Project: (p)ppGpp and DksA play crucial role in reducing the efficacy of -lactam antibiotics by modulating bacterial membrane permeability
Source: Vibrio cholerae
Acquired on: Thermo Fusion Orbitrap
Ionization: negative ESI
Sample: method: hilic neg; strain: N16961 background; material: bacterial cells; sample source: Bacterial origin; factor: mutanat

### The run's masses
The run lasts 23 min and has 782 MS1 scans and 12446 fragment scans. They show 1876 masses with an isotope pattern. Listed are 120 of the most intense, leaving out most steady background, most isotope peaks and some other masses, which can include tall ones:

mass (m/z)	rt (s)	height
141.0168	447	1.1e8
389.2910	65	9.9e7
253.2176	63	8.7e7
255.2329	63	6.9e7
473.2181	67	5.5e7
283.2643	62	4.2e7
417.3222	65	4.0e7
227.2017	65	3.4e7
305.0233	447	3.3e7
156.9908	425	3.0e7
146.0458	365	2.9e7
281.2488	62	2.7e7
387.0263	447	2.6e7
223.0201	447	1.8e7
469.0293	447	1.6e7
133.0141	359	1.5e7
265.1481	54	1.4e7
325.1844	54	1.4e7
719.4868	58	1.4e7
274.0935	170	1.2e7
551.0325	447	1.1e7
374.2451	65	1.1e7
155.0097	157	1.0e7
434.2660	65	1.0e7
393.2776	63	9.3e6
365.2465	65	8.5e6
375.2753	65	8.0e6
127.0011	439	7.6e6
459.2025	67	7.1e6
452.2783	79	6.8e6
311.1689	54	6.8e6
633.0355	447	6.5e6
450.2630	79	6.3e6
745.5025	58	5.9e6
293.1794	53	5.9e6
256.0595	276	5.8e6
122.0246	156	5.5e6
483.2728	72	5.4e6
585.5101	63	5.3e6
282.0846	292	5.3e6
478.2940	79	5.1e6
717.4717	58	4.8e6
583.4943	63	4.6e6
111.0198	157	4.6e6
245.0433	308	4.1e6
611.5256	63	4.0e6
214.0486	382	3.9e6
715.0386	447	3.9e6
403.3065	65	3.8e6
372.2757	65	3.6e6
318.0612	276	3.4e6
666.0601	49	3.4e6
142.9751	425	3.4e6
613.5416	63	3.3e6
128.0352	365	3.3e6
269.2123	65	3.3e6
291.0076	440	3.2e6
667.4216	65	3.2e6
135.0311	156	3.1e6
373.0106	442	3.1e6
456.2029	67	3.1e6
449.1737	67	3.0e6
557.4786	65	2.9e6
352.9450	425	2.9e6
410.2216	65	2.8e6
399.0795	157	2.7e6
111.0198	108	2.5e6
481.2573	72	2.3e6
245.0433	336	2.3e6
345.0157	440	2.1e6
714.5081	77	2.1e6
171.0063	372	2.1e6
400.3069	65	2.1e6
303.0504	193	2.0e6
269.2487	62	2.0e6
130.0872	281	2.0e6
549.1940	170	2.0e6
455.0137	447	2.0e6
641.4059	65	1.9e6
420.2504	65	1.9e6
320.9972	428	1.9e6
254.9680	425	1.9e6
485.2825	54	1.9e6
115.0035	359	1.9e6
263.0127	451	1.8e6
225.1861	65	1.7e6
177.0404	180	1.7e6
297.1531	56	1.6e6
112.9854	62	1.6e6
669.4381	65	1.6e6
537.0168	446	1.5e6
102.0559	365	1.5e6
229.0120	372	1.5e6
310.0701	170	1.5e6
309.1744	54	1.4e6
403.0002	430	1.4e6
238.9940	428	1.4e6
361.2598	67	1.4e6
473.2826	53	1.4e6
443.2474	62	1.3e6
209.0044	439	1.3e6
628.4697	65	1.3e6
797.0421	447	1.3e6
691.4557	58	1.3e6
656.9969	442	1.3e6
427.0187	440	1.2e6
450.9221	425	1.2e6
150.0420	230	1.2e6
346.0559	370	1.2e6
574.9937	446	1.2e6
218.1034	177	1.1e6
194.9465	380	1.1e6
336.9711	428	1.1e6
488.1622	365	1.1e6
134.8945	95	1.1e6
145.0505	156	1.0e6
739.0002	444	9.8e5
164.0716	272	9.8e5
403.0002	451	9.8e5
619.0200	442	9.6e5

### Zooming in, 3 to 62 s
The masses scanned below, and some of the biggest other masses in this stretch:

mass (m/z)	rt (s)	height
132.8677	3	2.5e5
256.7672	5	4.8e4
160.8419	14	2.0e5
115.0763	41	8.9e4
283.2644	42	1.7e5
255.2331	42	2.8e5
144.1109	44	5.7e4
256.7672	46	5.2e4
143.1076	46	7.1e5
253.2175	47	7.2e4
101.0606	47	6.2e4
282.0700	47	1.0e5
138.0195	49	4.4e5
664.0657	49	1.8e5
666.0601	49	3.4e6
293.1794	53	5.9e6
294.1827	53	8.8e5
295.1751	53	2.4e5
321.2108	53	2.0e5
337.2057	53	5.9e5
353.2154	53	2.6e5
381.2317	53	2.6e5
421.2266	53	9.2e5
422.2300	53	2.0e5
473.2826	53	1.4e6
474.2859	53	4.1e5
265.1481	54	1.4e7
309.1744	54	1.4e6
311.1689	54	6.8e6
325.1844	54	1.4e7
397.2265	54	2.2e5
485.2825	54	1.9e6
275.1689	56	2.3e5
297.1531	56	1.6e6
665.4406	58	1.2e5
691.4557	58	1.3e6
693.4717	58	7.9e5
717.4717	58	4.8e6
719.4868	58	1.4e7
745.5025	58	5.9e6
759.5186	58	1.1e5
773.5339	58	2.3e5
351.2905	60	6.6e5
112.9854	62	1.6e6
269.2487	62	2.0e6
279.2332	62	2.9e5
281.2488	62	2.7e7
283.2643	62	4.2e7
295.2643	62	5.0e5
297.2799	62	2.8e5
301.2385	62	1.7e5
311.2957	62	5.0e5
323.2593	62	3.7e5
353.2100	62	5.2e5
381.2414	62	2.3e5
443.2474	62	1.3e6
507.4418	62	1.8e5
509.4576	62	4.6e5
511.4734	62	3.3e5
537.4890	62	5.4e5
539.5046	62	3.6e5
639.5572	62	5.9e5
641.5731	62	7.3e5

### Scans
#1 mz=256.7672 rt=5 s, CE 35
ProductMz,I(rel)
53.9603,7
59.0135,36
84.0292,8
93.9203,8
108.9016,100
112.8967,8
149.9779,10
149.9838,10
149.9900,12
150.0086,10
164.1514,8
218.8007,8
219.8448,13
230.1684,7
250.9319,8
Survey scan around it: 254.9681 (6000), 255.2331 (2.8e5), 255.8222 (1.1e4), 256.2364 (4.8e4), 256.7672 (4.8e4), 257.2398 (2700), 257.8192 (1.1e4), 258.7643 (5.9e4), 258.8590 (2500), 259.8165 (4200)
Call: Likely inorganic or metal-containing ion. A better scan would help confirm this. Estimated probability 0.78. The spectrum may be mixed.

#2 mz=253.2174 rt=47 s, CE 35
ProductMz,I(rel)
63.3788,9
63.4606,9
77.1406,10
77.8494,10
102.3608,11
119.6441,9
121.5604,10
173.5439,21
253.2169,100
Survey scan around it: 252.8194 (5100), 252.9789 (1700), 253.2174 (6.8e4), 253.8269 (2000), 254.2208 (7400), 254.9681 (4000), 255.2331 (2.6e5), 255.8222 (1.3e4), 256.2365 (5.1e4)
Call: Ion formula probably C16H29O2-. A better scan would help confirm this.

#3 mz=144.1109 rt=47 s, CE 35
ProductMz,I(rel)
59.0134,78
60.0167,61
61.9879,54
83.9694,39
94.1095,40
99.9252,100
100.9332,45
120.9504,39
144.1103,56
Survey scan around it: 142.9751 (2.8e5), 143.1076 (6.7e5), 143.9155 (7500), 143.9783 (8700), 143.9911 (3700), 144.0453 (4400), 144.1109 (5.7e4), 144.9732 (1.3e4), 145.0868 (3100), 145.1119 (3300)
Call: Ion formula C8H15O2-; adduct and structure open. The selected precursor is its M+1 isotope peak.

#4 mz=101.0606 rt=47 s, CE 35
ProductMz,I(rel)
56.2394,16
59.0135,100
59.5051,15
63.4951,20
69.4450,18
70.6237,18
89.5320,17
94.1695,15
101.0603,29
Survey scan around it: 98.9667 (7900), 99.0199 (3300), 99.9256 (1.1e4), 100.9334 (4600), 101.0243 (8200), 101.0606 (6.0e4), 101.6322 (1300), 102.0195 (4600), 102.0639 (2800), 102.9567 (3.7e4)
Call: Ion formula C5H9O2-; adduct and structure open. A better scan would help confirm this.

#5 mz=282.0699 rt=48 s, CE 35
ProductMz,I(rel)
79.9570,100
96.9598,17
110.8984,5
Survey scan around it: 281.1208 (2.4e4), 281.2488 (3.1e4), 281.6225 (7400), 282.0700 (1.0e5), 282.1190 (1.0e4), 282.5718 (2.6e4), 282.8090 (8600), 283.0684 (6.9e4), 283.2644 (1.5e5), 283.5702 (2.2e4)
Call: Likely multiply charged ion. Another ion of the same compound would help confirm this. Estimated probability 0.90.

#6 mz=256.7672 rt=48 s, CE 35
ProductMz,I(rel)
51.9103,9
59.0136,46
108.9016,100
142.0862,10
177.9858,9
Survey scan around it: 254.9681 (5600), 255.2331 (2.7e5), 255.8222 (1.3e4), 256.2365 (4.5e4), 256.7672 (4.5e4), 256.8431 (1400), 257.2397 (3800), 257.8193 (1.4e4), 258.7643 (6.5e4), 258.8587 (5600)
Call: Likely inorganic or metal-containing ion. Estimated probability 0.65. The spectrum may be mixed.

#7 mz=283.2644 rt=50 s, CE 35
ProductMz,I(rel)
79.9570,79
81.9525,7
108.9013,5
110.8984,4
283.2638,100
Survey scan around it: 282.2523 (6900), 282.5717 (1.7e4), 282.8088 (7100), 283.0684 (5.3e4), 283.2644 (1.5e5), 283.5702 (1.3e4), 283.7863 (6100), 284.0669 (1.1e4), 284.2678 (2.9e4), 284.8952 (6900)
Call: Ion formula probably C18H35O2-.

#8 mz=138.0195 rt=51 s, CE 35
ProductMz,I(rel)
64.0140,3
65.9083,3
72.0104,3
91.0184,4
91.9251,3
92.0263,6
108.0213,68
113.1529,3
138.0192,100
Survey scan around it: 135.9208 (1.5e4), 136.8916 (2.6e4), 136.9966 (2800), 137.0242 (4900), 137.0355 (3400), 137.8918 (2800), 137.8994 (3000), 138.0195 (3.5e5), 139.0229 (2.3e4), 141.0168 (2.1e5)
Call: Ion formula C6H4NO3-; adduct and structure open.

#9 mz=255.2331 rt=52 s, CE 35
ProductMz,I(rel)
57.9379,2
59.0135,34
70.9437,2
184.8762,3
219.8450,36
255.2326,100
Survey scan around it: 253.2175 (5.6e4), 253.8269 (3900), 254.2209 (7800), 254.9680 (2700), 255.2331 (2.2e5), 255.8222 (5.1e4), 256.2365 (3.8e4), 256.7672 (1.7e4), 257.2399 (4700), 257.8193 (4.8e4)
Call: Ion C16H31O2-, likely [M-H]- of C16H32O2; structure open.

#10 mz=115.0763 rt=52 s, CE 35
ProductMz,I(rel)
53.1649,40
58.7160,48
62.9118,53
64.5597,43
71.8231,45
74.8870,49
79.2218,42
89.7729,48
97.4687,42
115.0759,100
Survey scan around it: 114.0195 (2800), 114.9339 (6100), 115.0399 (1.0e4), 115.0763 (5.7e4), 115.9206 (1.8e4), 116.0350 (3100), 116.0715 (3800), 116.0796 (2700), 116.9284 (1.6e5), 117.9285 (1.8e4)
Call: Ion formula probably C6H11O2-. A better scan would help confirm this. Much of the strong signal is not assigned to this ion.

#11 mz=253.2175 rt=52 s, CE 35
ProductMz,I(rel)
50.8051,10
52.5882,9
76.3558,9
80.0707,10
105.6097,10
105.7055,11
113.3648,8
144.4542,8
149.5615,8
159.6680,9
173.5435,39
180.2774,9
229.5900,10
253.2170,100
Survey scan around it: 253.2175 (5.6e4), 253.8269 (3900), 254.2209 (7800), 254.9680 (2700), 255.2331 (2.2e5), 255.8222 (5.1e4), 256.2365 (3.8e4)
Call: Ion formula probably C16H29O2-. A better scan would help confirm this.

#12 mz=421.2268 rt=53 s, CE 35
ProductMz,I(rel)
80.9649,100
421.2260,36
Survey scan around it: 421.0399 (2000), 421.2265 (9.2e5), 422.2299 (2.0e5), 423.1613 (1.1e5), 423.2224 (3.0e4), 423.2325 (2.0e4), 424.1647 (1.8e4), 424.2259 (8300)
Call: Ion C20H37O7S-, likely [M-H]- of C20H38O7S; structure open. Estimated probability 0.98.
Peak assignments:
- 80.9649 HO3S-
- 421.2260 C20H37O7S- (precursor)

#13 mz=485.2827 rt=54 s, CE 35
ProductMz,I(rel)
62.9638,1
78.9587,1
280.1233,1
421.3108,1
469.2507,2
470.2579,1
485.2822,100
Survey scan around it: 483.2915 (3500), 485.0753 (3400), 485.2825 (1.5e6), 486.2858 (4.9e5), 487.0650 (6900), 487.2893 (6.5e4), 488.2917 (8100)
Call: Ion formula probably C29H42O4P-. Estimated probability 0.59.
Peak assignments:
- 78.9587 O3P-
- 280.1233 C15H21O3P-•
- 469.2507 C28H38O4P- (loss of CH4)
- 470.2579 C28H39O4P-•
- 485.2822 C29H42O4P- (precursor)
Structure candidates for C29H43O4P [M-H]-, most likely first:
- CC(C)(C)c1cc2c(c(C(C)(C)C)c1)OP(=O)(O)Oc1c(cc(C(C)(C)C)cc1C(C)(C)C)C2 (45%)
- not listed (55%)

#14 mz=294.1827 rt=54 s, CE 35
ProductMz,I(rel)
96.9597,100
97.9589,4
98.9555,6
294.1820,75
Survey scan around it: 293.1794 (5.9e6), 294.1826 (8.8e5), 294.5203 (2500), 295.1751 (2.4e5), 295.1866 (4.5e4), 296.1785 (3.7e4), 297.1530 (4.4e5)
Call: Ion C14H29O4S-, likely [M-H]- of C14H30O4S; structure open. The selected precursor is its M+1 isotope peak. Estimated probability 0.91.

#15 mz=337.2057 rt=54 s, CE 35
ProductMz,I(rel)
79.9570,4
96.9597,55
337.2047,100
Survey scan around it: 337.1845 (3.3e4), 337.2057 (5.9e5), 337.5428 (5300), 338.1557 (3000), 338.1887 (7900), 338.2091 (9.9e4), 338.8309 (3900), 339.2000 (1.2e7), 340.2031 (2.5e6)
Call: [M-H]- of C16H34O5S; probably 2-tetradecoxyethyl hydrogen sulfate, CCCCCCCCCCCCCCOCCOS(=O)(=O)O or a near isomer. Estimated probability 0.79. Class: Organic sulfuric acids and derivatives.
Peak assignments:
- 96.9597 HO4S-
- 337.2047 C16H33O5S- (precursor)

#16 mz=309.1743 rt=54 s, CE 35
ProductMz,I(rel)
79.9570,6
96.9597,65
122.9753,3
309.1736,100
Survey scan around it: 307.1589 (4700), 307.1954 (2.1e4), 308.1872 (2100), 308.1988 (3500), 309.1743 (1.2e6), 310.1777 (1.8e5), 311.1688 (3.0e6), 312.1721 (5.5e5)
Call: [M-H]- of C14H30O5S; probably C12-ae1s (tentative), CCCCCCCCCCCCOCCOS(=O)(=O)O or a near isomer. Estimated probability 0.81. Class: Organic sulfuric acids and derivatives.
Peak assignments:
- 96.9597 HO4S-
- 122.9753 C2H3O4S-
- 309.1736 C14H29O5S- (precursor)

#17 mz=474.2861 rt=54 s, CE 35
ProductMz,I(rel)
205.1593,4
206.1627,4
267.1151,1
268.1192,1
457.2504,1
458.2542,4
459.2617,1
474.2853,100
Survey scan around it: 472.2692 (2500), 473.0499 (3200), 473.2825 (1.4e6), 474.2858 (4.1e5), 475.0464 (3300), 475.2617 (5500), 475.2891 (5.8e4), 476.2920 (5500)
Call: Ion formula probably C27H40NO6-. A better scan would help confirm this. Estimated probability 0.87.
Peak assignments:
- 205.1593 C14H21O-
- 458.2542 C26H36NO6- (loss of CH4)
- 459.2617 C26H37NO6-•
- 474.2853 C27H40NO6- (precursor)

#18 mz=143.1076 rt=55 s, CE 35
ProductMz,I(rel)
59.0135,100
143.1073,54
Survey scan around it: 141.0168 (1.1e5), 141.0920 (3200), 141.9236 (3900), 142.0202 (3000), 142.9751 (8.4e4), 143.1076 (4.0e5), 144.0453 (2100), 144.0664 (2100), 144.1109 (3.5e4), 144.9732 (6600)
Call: Ion C8H15O2-, likely [M-H]- of C8H16O2; structure open. Estimated probability 0.79.
Peak assignments:
- 59.0135 C2H3O2- (loss of C6H12)
- 143.1073 C8H15O2- (precursor)
Structure candidates for C8H16O2 [M-H]-, most likely first:
- Hexyl acetate, CCCCCCOC(C)=O (9%)
- octanoate, CCCCCCCC(=O)O (9%)
- not listed (82%)

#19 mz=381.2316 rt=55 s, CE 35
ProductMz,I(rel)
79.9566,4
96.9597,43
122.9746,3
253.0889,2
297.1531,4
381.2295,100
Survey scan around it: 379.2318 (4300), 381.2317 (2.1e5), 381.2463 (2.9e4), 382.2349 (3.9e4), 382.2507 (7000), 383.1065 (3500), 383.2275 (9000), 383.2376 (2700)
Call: [M-H]- of C18H38O6S; a weak lead is 2-(2-tetradecoxyethoxy)ethyl hydrogen sulfate, CCCCCCCCCCCCCCOCCOCCOS(=O)(=O)O or something close to it. Estimated probability 0.58. Class: Organic sulfuric acids and derivatives.
Peak assignments:
- 96.9597 HO4S-
- 122.9746 C2H3O4S-
- 381.2295 C18H37O6S- (precursor)

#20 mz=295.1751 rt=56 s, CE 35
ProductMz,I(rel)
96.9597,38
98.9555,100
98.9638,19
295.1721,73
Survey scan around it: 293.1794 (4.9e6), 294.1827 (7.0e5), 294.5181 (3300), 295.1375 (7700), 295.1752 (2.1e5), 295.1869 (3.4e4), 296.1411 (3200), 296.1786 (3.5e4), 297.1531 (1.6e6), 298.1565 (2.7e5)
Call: Likely inorganic or metal-containing ion. Estimated probability 0.80.

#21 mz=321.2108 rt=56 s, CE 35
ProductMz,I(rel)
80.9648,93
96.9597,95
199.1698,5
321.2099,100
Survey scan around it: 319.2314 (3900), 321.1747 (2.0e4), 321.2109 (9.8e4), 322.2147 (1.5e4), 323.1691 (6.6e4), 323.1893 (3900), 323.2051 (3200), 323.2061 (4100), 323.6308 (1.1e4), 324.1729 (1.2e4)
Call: Ion formula C16H33O4S-; adduct and structure open. Another ion of the same compound would help confirm this. Estimated probability 0.96.
Peak assignments:
- 80.9648 HO3S-
- 96.9597 HO4S-
- 199.1698 C12H23O2-
- 321.2099 C16H33O4S- (precursor)

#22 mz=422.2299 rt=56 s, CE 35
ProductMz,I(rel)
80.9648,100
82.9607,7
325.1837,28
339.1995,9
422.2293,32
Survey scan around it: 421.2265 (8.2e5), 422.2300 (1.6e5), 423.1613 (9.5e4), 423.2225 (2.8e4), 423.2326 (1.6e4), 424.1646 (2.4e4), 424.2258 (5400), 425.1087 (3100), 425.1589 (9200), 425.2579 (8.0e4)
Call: Ion C20H37O7S-, likely [M-H]- of C20H38O7S; structure open. The selected precursor is its M+1 isotope peak. Estimated probability 0.91.

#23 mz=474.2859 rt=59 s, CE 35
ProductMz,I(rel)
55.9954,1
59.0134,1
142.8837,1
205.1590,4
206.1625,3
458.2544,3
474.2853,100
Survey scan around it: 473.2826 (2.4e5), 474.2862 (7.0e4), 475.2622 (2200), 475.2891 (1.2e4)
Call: Ion formula probably C27H40NO6-. A better scan would help confirm this. Estimated probability 0.87.
Peak assignments:
- 59.0134 C2H3O2-
- 205.1590 C14H21O-
- 458.2544 C26H36NO6- (loss of CH4)
- 474.2853 C27H40NO6- (precursor)

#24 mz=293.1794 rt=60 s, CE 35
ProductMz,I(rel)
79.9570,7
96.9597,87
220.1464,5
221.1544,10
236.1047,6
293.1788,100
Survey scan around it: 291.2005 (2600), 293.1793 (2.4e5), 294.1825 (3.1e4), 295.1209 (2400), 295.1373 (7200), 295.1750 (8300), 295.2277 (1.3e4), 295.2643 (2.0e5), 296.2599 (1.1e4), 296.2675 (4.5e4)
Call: Ion C14H29O4S-, likely [M-H]- of C14H30O4S; structure open. Estimated probability 0.99.
Peak assignments:
- 96.9597 HO4S-
- 221.1544 C14H21O2-
- 293.1788 C14H29O4S- (precursor)

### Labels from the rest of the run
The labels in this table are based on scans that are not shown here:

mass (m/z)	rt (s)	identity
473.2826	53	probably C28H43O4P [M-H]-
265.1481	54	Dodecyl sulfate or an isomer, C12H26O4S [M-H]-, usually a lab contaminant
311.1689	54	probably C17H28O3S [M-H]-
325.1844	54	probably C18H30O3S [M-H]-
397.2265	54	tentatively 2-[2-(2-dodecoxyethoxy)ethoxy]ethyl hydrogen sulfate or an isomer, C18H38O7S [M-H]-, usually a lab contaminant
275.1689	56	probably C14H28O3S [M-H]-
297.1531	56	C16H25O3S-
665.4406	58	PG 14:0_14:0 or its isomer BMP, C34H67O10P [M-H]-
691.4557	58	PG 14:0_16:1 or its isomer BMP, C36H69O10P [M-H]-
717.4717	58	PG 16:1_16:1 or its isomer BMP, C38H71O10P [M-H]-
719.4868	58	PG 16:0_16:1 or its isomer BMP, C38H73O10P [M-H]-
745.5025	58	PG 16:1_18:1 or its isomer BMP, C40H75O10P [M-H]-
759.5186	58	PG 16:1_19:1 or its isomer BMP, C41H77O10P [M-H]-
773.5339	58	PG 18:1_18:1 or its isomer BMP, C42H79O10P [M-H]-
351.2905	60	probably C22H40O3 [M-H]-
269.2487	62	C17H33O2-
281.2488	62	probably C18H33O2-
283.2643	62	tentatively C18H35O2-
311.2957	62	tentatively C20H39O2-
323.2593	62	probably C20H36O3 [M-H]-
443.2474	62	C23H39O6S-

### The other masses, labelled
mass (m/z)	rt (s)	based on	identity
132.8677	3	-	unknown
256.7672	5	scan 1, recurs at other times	probably an inorganic or metal-containing ion (perhaps background, or a peak's tail)
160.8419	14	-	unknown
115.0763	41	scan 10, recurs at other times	tentatively C6H11O2- (the spectrum may be mixed) (perhaps background, or a peak's tail)
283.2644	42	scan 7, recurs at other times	tentatively C18H35O2- (perhaps background, or a peak's tail)
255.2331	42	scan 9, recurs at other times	probably C16H32O2 [M-H]- (perhaps background, or a peak's tail)
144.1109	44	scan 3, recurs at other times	perhaps an isotope peak of C8H15O2- (perhaps background, or a peak's tail)
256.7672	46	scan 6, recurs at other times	probably an inorganic or metal-containing ion (perhaps background, or a peak's tail)
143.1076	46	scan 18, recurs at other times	probably C8H16O2 [M-H]- (perhaps background, or a peak's tail)
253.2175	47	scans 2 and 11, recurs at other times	tentatively C16H29O2- (perhaps background, or a peak's tail)
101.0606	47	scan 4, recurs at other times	probably C5H9O2- (perhaps background, or a peak's tail)
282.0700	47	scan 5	probably a multiply charged ion
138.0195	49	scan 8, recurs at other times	probably C6H4NO3- (perhaps background, or a peak's tail)
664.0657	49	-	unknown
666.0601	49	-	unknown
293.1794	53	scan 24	probably C14H30O4S [M-H]-
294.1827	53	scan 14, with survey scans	probably an isotope peak of 293.1794
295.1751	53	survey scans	probably an isotope peak of 293.1794
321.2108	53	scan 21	probably C16H33O4S-
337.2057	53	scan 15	likely 2-tetradecoxyethyl hydrogen sulfate or an isomer, C16H34O5S [M-H]-, usually a lab contaminant
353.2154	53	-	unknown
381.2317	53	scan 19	tentatively 2-(2-tetradecoxyethoxy)ethyl hydrogen sulfate or an isomer, C18H38O6S [M-H]-, usually a lab contaminant
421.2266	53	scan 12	probably C20H38O7S [M-H]-
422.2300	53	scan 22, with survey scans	probably an isotope peak of 421.2266
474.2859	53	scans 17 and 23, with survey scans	probably an isotope peak of 473.2826, and not the ion that its scan alone suggests
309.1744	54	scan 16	likely C12-ae1s (tentative) or an isomer, C14H30O5S [M-H]-, usually a lab contaminant
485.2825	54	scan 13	tentatively C29H42O4P-
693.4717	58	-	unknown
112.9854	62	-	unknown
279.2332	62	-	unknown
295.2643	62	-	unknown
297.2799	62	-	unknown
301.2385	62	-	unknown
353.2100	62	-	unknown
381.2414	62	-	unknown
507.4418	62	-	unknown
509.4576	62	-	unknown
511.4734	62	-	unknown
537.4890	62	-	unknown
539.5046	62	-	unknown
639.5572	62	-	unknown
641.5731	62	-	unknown